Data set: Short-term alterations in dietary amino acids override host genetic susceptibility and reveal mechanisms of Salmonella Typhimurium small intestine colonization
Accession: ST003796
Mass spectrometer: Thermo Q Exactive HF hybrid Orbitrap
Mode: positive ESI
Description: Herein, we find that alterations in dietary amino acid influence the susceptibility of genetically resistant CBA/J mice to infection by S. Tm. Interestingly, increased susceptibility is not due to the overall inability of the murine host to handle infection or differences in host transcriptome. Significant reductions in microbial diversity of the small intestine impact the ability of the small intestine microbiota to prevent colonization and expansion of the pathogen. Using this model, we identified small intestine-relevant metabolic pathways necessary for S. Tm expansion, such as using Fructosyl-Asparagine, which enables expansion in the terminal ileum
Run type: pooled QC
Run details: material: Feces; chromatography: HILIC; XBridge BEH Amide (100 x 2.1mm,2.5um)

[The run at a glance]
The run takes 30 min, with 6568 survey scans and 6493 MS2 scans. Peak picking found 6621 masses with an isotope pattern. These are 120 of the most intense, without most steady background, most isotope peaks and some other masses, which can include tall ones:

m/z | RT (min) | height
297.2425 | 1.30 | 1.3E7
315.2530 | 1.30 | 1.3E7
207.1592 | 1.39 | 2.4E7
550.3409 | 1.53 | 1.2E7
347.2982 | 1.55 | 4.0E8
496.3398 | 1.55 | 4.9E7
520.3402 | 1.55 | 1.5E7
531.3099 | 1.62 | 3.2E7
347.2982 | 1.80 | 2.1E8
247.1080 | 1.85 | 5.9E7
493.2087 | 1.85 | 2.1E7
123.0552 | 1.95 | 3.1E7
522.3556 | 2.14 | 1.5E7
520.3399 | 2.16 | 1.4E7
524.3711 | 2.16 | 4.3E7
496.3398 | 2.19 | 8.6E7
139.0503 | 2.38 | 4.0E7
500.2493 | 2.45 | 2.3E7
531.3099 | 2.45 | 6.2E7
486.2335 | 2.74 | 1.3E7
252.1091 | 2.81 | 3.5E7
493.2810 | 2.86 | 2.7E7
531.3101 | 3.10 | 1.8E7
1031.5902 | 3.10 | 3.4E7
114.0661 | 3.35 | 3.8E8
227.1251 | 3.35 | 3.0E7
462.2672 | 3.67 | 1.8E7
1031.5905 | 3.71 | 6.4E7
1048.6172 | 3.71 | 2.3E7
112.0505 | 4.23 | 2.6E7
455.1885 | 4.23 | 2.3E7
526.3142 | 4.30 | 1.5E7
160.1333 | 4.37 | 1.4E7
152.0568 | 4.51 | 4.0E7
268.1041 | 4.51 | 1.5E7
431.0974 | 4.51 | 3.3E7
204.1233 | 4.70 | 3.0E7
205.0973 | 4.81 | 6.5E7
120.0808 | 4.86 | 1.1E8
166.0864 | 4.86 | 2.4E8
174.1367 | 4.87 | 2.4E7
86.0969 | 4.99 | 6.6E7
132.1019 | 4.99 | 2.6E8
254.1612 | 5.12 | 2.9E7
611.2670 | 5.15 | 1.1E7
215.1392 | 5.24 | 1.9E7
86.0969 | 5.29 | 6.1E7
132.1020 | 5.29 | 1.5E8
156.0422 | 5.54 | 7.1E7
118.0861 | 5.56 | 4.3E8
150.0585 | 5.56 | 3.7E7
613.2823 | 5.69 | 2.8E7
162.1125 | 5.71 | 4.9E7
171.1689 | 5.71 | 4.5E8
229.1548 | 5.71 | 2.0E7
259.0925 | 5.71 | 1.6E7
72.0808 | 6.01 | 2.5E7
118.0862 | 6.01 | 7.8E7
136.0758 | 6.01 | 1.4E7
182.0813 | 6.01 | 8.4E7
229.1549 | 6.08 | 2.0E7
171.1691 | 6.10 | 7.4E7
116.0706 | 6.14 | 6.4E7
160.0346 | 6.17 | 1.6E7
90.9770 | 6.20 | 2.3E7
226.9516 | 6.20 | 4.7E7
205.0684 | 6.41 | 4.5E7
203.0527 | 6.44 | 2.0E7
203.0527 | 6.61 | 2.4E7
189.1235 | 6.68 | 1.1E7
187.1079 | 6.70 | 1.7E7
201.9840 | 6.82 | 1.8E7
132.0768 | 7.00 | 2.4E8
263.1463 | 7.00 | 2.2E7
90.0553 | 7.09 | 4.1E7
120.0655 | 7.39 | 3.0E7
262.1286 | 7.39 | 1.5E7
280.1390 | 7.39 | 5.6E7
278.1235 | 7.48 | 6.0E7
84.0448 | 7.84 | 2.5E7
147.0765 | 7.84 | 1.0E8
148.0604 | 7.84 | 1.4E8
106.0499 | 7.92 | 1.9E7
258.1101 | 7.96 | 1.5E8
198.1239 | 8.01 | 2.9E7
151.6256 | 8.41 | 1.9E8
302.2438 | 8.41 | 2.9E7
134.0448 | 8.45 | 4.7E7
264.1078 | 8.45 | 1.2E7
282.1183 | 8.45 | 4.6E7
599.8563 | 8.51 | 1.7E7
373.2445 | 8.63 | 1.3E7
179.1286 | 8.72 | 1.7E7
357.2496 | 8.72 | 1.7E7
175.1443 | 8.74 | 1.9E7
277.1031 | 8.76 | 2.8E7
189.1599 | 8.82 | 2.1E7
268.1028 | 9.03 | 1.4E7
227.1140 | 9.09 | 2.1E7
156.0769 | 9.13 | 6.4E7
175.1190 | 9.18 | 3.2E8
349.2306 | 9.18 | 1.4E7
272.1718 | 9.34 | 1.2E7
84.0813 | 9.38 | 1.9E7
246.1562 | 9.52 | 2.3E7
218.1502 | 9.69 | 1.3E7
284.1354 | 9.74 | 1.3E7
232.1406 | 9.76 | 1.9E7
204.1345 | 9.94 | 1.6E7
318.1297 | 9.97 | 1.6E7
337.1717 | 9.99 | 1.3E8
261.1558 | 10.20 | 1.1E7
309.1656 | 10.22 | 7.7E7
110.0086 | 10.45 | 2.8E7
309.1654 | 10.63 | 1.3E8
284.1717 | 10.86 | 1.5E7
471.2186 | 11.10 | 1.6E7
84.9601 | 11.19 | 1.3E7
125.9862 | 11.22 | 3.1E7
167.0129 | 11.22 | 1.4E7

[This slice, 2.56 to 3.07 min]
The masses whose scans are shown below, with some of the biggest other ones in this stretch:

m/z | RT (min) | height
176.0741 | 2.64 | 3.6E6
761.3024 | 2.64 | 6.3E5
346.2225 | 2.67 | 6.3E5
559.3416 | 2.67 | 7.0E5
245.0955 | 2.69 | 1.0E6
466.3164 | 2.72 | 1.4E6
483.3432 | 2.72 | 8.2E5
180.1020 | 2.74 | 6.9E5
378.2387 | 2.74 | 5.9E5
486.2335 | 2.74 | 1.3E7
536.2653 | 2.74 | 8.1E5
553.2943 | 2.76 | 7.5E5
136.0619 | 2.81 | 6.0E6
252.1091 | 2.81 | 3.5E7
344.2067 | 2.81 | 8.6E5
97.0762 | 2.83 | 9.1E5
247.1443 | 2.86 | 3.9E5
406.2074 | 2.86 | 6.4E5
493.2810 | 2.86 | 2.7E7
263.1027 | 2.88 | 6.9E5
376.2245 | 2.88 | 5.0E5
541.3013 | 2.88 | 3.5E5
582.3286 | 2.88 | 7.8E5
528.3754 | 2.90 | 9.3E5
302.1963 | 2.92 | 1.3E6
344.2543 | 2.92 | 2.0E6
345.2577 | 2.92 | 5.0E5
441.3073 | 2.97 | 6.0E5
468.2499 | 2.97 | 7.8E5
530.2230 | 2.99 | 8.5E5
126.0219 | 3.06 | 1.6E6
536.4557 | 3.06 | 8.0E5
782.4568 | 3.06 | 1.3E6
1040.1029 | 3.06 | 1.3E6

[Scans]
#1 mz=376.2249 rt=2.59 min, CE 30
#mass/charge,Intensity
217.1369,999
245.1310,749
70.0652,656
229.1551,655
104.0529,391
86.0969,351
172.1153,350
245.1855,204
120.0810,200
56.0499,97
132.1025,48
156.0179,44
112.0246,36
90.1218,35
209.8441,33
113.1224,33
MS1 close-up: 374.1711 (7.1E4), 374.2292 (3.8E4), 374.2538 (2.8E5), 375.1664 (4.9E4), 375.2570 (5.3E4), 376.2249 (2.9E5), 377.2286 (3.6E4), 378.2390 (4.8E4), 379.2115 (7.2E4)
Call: By mass alone: 120.0810 C8H10N+, 86.0969 C5H12N+, 70.0652 C4H8N+, 56.0499 C3H6N+.

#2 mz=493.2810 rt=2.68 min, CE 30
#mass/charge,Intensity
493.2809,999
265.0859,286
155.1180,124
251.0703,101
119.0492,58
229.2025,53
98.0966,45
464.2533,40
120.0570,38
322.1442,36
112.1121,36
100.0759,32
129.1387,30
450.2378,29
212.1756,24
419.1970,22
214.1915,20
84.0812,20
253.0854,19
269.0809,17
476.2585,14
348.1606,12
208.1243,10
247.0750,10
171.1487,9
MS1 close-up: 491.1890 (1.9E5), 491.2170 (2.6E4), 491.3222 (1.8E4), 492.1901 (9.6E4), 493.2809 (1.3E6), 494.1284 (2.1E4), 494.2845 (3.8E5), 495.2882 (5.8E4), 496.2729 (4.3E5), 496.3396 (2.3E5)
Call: Tentatively O=C1C2c3cc(ccc3OC2c2ccc(O)cc2)C2CC(O)=NCCCN1CCCCNCCCN2 or a related isomer (C28H36N4O4, [M+H]+).
Structure candidates for C28H36N4O4 [M+H]+, most likely first: O=C1C2c3cc(ccc3OC2c2ccc(O)cc2)C2CC(O)=NCCCN1CCCCNCCCN2, p=35% | O=C1CC2NCCCNCCCCN(CCCN1)C(=O)C=Cc1ccc(O)c(c1)Oc1ccc2cc1, p=12% | O=C1CC2NCCCNCCCCN(CCCN1)C(=O)C1c3c(cccc32)OC1c1ccc(O)cc1, p=11% | O=C1CC2NCCCCNCCCN(CCCN1)C(=O)C1c3cc2ccc3OC1c1ccc(O)cc1, p=6% | not listed, p=36%
Peak formulas, by exact mass: 84.0812 C5H10N+ | 98.0966 C6H12N+ | 100.0759 C5H10NO+ | 112.1121 C7H14N+ | 119.0492 C8H7O+ | 120.0570 C8H8O+• | 129.1387 C7H17N2+ | 155.1180 C8H15N2O+ | 212.1756 C11H22N3O+ | 214.1915 C11H24N3O+ | 229.2025 C11H25N4O+ | 251.0703 C16H11O3+ | 253.0854 C16H13O3+ | 265.0859 C17H13O3+ | 269.0809 C16H13O4+ | 322.1442 C20H20NO3+ | 348.1606 C22H22NO3+ | 419.1970 C25H27N2O4+ (C3H10N2 lost) | 493.2809 precursor

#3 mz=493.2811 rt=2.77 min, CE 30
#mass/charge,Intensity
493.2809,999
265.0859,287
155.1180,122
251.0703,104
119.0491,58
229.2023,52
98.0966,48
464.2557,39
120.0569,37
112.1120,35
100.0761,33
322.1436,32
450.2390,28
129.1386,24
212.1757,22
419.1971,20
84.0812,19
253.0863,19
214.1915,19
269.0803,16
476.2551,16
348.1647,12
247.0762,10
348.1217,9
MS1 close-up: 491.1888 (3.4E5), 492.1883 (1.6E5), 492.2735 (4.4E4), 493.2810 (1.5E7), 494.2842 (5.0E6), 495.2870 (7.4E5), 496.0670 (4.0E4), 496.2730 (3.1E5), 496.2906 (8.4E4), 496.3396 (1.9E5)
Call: Tentatively O=C1C2c3cc(ccc3OC2c2ccc(O)cc2)C2CC(O)=NCCCN1CCCCNCCCN2 or a related isomer (C28H36N4O4, [M+H]+). Class: 2-arylbenzofuran flavonoids.
Structure candidates for C28H36N4O4 [M+H]+, most likely first: O=C1C2c3cc(ccc3OC2c2ccc(O)cc2)C2CC(O)=NCCCN1CCCCNCCCN2, p=35% | O=C1CC2NCCCNCCCCN(CCCN1)C(=O)C=Cc1ccc(O)c(c1)Oc1ccc2cc1, p=12% | O=C1CC2NCCCNCCCCN(CCCN1)C(=O)C1c3c(cccc32)OC1c1ccc(O)cc1, p=11% | O=C1CC2NCCCCNCCCN(CCCN1)C(=O)C1c3cc2ccc3OC1c1ccc(O)cc1, p=6% | not listed, p=36%
Peak formulas, by exact mass: 84.0812 C5H10N+ | 98.0966 C6H12N+ | 100.0761 C5H10NO+ | 112.1120 C7H14N+ | 119.0491 C8H7O+ | 120.0569 C8H8O+• | 129.1386 C7H17N2+ | 155.1180 C8H15N2O+ | 212.1757 C11H22N3O+ | 214.1915 C11H24N3O+ | 229.2023 C11H25N4O+ | 251.0703 C16H11O3+ | 253.0863 C16H13O3+ | 265.0859 C17H13O3+ | 269.0803 C16H13O4+ | 322.1436 C20H20NO3+ | 419.1971 C25H27N2O4+ (C3H10N2 lost) | 450.2390 C26H32N3O4+ (C2H5N lost) | 464.2557 C27H34N3O4+ (CH3N lost) | 476.2551 C28H34N3O4+ (NH3 lost) | 493.2809 precursor

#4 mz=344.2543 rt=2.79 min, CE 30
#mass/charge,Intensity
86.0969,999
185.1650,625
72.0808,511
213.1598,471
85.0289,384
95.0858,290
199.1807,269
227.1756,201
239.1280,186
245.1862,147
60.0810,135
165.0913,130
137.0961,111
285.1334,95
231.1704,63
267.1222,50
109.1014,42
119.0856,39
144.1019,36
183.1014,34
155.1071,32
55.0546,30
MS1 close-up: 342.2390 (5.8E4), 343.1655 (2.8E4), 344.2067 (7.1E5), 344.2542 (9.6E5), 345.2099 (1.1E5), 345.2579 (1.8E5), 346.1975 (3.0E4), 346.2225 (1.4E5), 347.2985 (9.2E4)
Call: Ion C17H34N3O4+, likely [M+H]+ of C17H33N3O4; structure open. Class: Polypeptides.
Structure candidates for C17H33N3O4 [M+H]+, most likely first: Val-Ile-Ile, CCC(C)C(NC(=O)C(NC(=O)C(N)C(C)C)C(C)CC)C(=O)O, p=6% | Val-Ile-Leu, CCC(C)C(NC(=O)C(N)C(C)C)C(=O)NC(CC(C)C)C(=O)O, p=4% | Val-Leu-Ile, CCC(C)C(NC(=O)C(CC(C)C)NC(=O)C(N)C(C)C)C(=O)O, p=3% | not listed, p=87%
Peak formulas, by exact mass: 60.0810 C3H10N+ | 72.0808 C4H10N+ | 85.0289 C4H5O2+ | 86.0969 C5H12N+ | 95.0858 C7H11+ | 109.1014 C8H13+ | 137.0961 C9H13O+ | 165.0913 C10H13O2+ | 185.1650 C10H21N2O+ | 199.1807 C11H23N2O+ | 213.1598 C11H21N2O2+ | 227.1756 C12H23N2O2+ | 231.1704 C11H23N2O3+ | 245.1862 C12H25N2O3+ (C5H9NO lost)

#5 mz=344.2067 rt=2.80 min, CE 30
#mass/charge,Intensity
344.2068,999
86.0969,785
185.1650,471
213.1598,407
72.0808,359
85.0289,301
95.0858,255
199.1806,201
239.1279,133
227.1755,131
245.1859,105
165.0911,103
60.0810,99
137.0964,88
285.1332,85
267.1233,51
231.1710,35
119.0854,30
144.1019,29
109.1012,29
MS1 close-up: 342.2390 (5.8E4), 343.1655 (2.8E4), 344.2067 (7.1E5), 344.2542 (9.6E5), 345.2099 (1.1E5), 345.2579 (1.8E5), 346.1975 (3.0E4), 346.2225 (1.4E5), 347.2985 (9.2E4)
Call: Tentatively the lipid CAR 10:2;O2 (C17H29NO6, [M+H]+). The spectrum may be mixed.
Peak formulas, by exact mass: 60.0810 C3H10N+ | 72.0808 C4H10N+ | 85.0289 C4H5O2+ | 86.0969 C5H12N+ | 95.0858 C7H11+ | 137.0964 C9H13O+ | 165.0911 C10H13O2+ | 239.1279 C13H19O4+ | 267.1233 C14H19O5+ | 285.1332 C14H21O6+ (C3H9N lost) | 344.2068 precursor

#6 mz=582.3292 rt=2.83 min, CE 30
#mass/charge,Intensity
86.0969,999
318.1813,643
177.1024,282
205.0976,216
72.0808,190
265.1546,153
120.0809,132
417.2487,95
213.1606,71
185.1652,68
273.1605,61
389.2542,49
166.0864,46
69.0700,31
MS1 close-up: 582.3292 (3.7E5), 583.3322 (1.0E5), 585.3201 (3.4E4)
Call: Ion C31H44N5O6+, likely [M+H]+ of C31H43N5O6; structure open.
Structure candidates for C31H43N5O6 [M+H]+, most likely first: CCC(C)C(NC(=O)C(Cc1ccccc1)NC(=O)CN)C(=O)NC(C(=O)NC(Cc1ccccc1)C(=O)O)C(C)C (in silico), p=20% | not listed, p=80%
Peak formulas, by exact mass: 72.0808 C4H10N+ | 86.0969 C5H12N+ | 120.0809 C8H10N+ | 166.0864 C9H12NO2+ | 177.1024 C10H13N2O+ | 185.1652 C10H21N2O+ | 205.0976 C11H13N2O2+ | 213.1606 C11H21N2O2+ | 265.1546 C14H21N2O3+ | 273.1605 C16H21N2O2+ | 318.1813 C17H24N3O3+ | 389.2542 C21H33N4O3+

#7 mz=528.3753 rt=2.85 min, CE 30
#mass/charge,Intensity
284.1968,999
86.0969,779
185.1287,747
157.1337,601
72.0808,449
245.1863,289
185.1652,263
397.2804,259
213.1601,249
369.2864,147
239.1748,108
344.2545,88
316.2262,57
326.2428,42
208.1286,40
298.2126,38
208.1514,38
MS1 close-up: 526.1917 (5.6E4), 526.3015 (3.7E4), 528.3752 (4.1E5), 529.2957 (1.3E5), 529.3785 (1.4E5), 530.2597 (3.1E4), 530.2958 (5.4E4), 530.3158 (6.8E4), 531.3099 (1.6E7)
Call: Ion C26H50N5O6+, likely [M+H]+ of C26H49N5O6; structure open.
Peak formulas, by exact mass: 72.0808 C4H10N+ | 86.0969 C5H12N+ | 157.1337 C8H17N2O+ | 185.1287 C9H17N2O2+ | 185.1652 C10H21N2O+ | 213.1601 C11H21N2O2+ | 239.1748 C13H23N2O2+ | 245.1863 C12H25N2O3+ | 284.1968 C14H26N3O3+ | 344.2545 C17H34N3O4+ | 369.2864 C19H37N4O3+ | 397.2804 C20H37N4O4+

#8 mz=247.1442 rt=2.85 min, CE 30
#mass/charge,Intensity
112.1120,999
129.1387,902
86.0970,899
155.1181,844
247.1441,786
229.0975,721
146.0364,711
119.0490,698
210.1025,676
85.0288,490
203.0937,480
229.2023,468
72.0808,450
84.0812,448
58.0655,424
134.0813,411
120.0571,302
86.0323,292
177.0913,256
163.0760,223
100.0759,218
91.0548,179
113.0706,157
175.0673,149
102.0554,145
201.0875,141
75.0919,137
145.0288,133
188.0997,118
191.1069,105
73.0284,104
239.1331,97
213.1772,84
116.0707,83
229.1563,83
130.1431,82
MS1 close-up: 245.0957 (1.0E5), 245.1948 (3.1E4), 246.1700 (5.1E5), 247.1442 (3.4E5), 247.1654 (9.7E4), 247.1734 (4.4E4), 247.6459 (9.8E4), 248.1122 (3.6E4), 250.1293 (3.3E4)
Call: Tentative composition C14H19N2O2+.
Peak formulas, by exact mass: 58.0655 C3H8N+ | 72.0808 C4H10N+ | 73.0284 C3H5O2+ | 75.0919 C3H11N2+ | 84.0812 C5H10N+ | 85.0288 C4H5O2+ | 86.0970 C5H12N+ | 91.0548 C7H7+ | 100.0759 C5H10NO+ | 102.0554 C4H8NO2+ | 112.1120 C7H14N+ | 113.0706 C5H9N2O+ | 116.0707 C5H10NO2+ | 119.0490 C8H7O+ | 120.0571 C8H8O+• | 145.0288 C9H5O2+ | 146.0364 C9H6O2+• | 155.1181 C8H15N2O+ (C6H4O lost) | 163.0760 C10H11O2+ (C4H8N2 lost) | 177.0913 C11H13O2+ (C3H6N2 lost) | 191.1069 C12H15O2+ (C2H4N2 lost) | 203.0937 C12H13NO2+• | 247.1441 precursor

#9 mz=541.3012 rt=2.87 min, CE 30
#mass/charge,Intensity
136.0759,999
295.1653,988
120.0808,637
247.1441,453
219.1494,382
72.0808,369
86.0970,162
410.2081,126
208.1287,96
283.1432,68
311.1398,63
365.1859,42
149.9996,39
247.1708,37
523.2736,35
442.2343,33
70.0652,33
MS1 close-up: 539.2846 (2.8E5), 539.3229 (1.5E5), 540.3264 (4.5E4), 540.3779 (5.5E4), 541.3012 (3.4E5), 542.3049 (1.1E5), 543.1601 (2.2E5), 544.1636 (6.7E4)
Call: Ion C29H41N4O6+, likely [M+H]+ of C29H40N4O6; structure open.
Structure candidates for C29H40N4O6 [M+H]+, most likely first: CCC(C)C(NC(=O)C(Cc1ccc(O)cc1)NC(=O)C(Cc1ccccc1)NC(=O)C(N)C(C)C)C(=O)O (in silico), p=12% | not listed, p=88%
Peak formulas, by exact mass: 72.0808 C4H10N+ | 86.0970 C5H12N+ | 120.0808 C8H10N+ | 136.0759 C8H10NO+ | 208.1287 C7H18N3O4+ | 219.1494 C13H19N2O+ | 247.1441 C14H19N2O2+ | 295.1653 C15H23N2O4+ | 311.1398 C18H19N2O3+ | 365.1859 C22H25N2O3+ | 410.2081 C23H28N3O4+

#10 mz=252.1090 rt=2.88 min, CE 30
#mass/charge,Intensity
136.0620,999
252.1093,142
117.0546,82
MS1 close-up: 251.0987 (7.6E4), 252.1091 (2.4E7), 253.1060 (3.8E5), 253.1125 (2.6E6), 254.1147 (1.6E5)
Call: Neutral formula C10H13N5O3 ([M+H]+); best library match Deoxyadenosine, SMILES Nc1ncnc2c1ncn2C1CC(O)C(CO)O1.
Peak formulas, by exact mass: 117.0546 C5H9O3+ | 136.0620 C5H6N5+ protonated adenine | 252.1093 precursor

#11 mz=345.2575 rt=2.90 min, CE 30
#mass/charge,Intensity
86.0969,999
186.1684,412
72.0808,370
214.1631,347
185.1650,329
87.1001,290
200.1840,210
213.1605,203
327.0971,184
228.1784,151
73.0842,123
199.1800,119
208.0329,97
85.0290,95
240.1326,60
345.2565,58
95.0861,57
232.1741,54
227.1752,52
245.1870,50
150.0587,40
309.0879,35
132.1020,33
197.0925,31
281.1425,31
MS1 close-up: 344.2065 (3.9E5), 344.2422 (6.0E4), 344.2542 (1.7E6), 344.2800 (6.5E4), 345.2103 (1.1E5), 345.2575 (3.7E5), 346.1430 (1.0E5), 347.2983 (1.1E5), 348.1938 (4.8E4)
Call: Tentatively Val-Leu-Ile, CCC(C)C(NC(=O)C(CC(C)C)NC(=O)C(N)C(C)C)C(=O)O or a related isomer (C17H33N3O4, [M+H]+). Class: Polypeptides. What was isolated is the M+1 isotope of that ion.

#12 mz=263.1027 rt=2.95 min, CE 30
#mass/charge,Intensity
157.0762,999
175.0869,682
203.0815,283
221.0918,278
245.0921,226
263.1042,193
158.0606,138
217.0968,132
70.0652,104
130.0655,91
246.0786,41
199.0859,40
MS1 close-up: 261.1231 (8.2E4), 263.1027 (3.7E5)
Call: Ion C13H15N2O4+, likely [M+H]+ of C13H14N2O4; structure open.
Structure candidates for C13H14N2O4 [M+H]+, most likely first: CC(=O)N1C(C(=O)O)CC2(O)c3ccccc3NC12, p=40% | 2-acetamido-3-(2-oxo-1,3-dihydroindol-3-yl)propanoic acid, CC(=O)NC(CC1C(=O)Nc2ccccc21)C(=O)O, p=16% | not listed, p=44%
Peak formulas, by exact mass: 70.0652 C4H8N+ | 130.0655 C9H8N+ | 157.0762 C10H9N2+ | 158.0606 C10H8NO+ | 175.0869 C10H11N2O+ (C3H4O3 lost) | 203.0815 C11H11N2O2+ (C2H4O2 lost) | 217.0968 C12H13N2O2+ (CH2O2 lost) | 221.0918 C11H13N2O3+ (C2H2O lost) | 245.0921 C13H13N2O3+ (H2O lost) | 263.1042 precursor

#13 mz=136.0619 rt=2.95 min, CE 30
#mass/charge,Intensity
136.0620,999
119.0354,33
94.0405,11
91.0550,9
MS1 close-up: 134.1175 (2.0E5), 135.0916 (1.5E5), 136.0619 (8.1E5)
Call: Elutes with scan 10, whose fragments include this mass, so it may be a piece formed before the scan. Without that clue: Ion formula C5H6N5+; adduct and structure open.
Peak formulas, by exact mass: 94.0405 C4H4N3+ (CH2N2 lost) | 119.0354 C5H3N4+ (NH3 lost) | 136.0620 precursor

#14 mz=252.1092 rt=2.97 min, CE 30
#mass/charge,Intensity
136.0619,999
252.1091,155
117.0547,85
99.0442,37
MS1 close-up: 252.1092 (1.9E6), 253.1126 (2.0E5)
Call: Deoxyadenosine, C10H13N5O3, [M+H]+, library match (level 2). SMILES Nc1ncnc2c1ncn2C1CC(O)C(CO)O1.
Peak formulas, by exact mass: 99.0442 C5H7O2+ | 117.0547 C5H9O3+ | 136.0619 C5H6N5+ protonated adenine | 252.1091 precursor

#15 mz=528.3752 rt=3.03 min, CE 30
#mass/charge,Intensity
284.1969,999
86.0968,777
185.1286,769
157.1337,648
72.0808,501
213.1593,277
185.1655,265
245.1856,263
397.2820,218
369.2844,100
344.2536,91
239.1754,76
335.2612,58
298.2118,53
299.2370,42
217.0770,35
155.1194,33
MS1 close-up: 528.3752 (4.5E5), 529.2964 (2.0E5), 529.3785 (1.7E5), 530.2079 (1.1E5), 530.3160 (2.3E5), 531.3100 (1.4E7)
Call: Ion C26H50N5O6+, likely [M+H]+ of C26H49N5O6; structure open.
Peak formulas, by exact mass: 72.0808 C4H10N+ | 86.0968 C5H12N+ | 157.1337 C8H17N2O+ | 185.1286 C9H17N2O2+ | 185.1655 C10H21N2O+ | 213.1593 C11H21N2O2+ | 239.1754 C13H23N2O2+ | 245.1856 C12H25N2O3+ | 284.1969 C14H26N3O3+ | 298.2118 C15H28N3O3+ | 397.2820 C20H37N4O4+

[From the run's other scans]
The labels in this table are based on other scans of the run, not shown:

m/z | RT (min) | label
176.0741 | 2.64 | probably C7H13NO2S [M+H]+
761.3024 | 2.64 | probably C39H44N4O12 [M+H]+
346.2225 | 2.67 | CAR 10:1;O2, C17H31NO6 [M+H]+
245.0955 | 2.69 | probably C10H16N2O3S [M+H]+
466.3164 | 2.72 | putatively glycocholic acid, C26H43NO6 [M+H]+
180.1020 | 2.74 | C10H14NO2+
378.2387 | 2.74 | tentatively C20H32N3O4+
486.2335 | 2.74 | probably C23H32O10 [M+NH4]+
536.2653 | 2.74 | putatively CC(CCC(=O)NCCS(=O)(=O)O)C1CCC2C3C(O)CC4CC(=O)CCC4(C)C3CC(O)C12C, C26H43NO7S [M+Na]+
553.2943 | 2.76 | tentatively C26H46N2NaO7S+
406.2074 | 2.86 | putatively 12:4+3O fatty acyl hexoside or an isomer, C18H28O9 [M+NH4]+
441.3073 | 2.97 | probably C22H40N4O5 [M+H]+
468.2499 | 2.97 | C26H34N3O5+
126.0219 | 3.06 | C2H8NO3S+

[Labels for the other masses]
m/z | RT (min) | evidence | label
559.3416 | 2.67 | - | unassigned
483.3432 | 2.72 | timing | probably [M+NH4]+ of the molecule that gives 466.3164 (putatively glycocholic acid)
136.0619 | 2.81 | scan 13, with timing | C5H6N5+, probably an in-source fragment of the molecule that gives 252.1091 (putatively Deoxyadenosine)
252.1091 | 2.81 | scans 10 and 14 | putatively Deoxyadenosine, C10H13N5O3 [M+H]+
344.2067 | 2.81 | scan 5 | tentatively CAR 10:2;O2, C17H29NO6 [M+H]+ (the spectrum may be mixed)
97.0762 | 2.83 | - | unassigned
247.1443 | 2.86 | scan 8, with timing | C14H19N2O2+, probably an in-source fragment of the molecule that gives 541.3013 (C29H40N4O6)
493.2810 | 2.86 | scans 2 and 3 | tentatively O=C1C2c3cc(ccc3OC2c2ccc(O)cc2)C2CC(O)=NCCCN1CCCCNCCCN2 or an isomer, C28H36N4O4 [M+H]+
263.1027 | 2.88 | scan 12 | probably C13H14N2O4 [M+H]+
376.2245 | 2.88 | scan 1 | unassigned
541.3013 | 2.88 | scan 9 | probably C29H40N4O6 [M+H]+
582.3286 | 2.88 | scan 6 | probably C31H43N5O6 [M+H]+
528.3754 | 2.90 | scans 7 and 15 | probably C26H49N5O6 [M+H]+
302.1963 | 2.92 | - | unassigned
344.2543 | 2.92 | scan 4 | probably C17H33N3O4 [M+H]+
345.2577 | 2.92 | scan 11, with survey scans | probably an isotope peak of 344.2543
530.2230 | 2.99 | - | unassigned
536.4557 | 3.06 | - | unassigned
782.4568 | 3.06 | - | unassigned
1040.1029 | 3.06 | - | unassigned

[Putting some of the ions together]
- At 2.72 min, 2 masses probably come from one molecule, putatively glycocholic acid (C26H43NO6): 466.3164 [M+H]+ and 483.3432 [M+NH4]+.
- At 2.81 min, 2 masses probably come from one molecule, putatively Deoxyadenosine (C10H13N5O3): 252.1091 [M+H]+ and 136.0619 fragment.
- At 2.88 min, 2 masses probably come from one molecule, C29H40N4O6: 541.3013 [M+H]+ and 247.1443 fragment.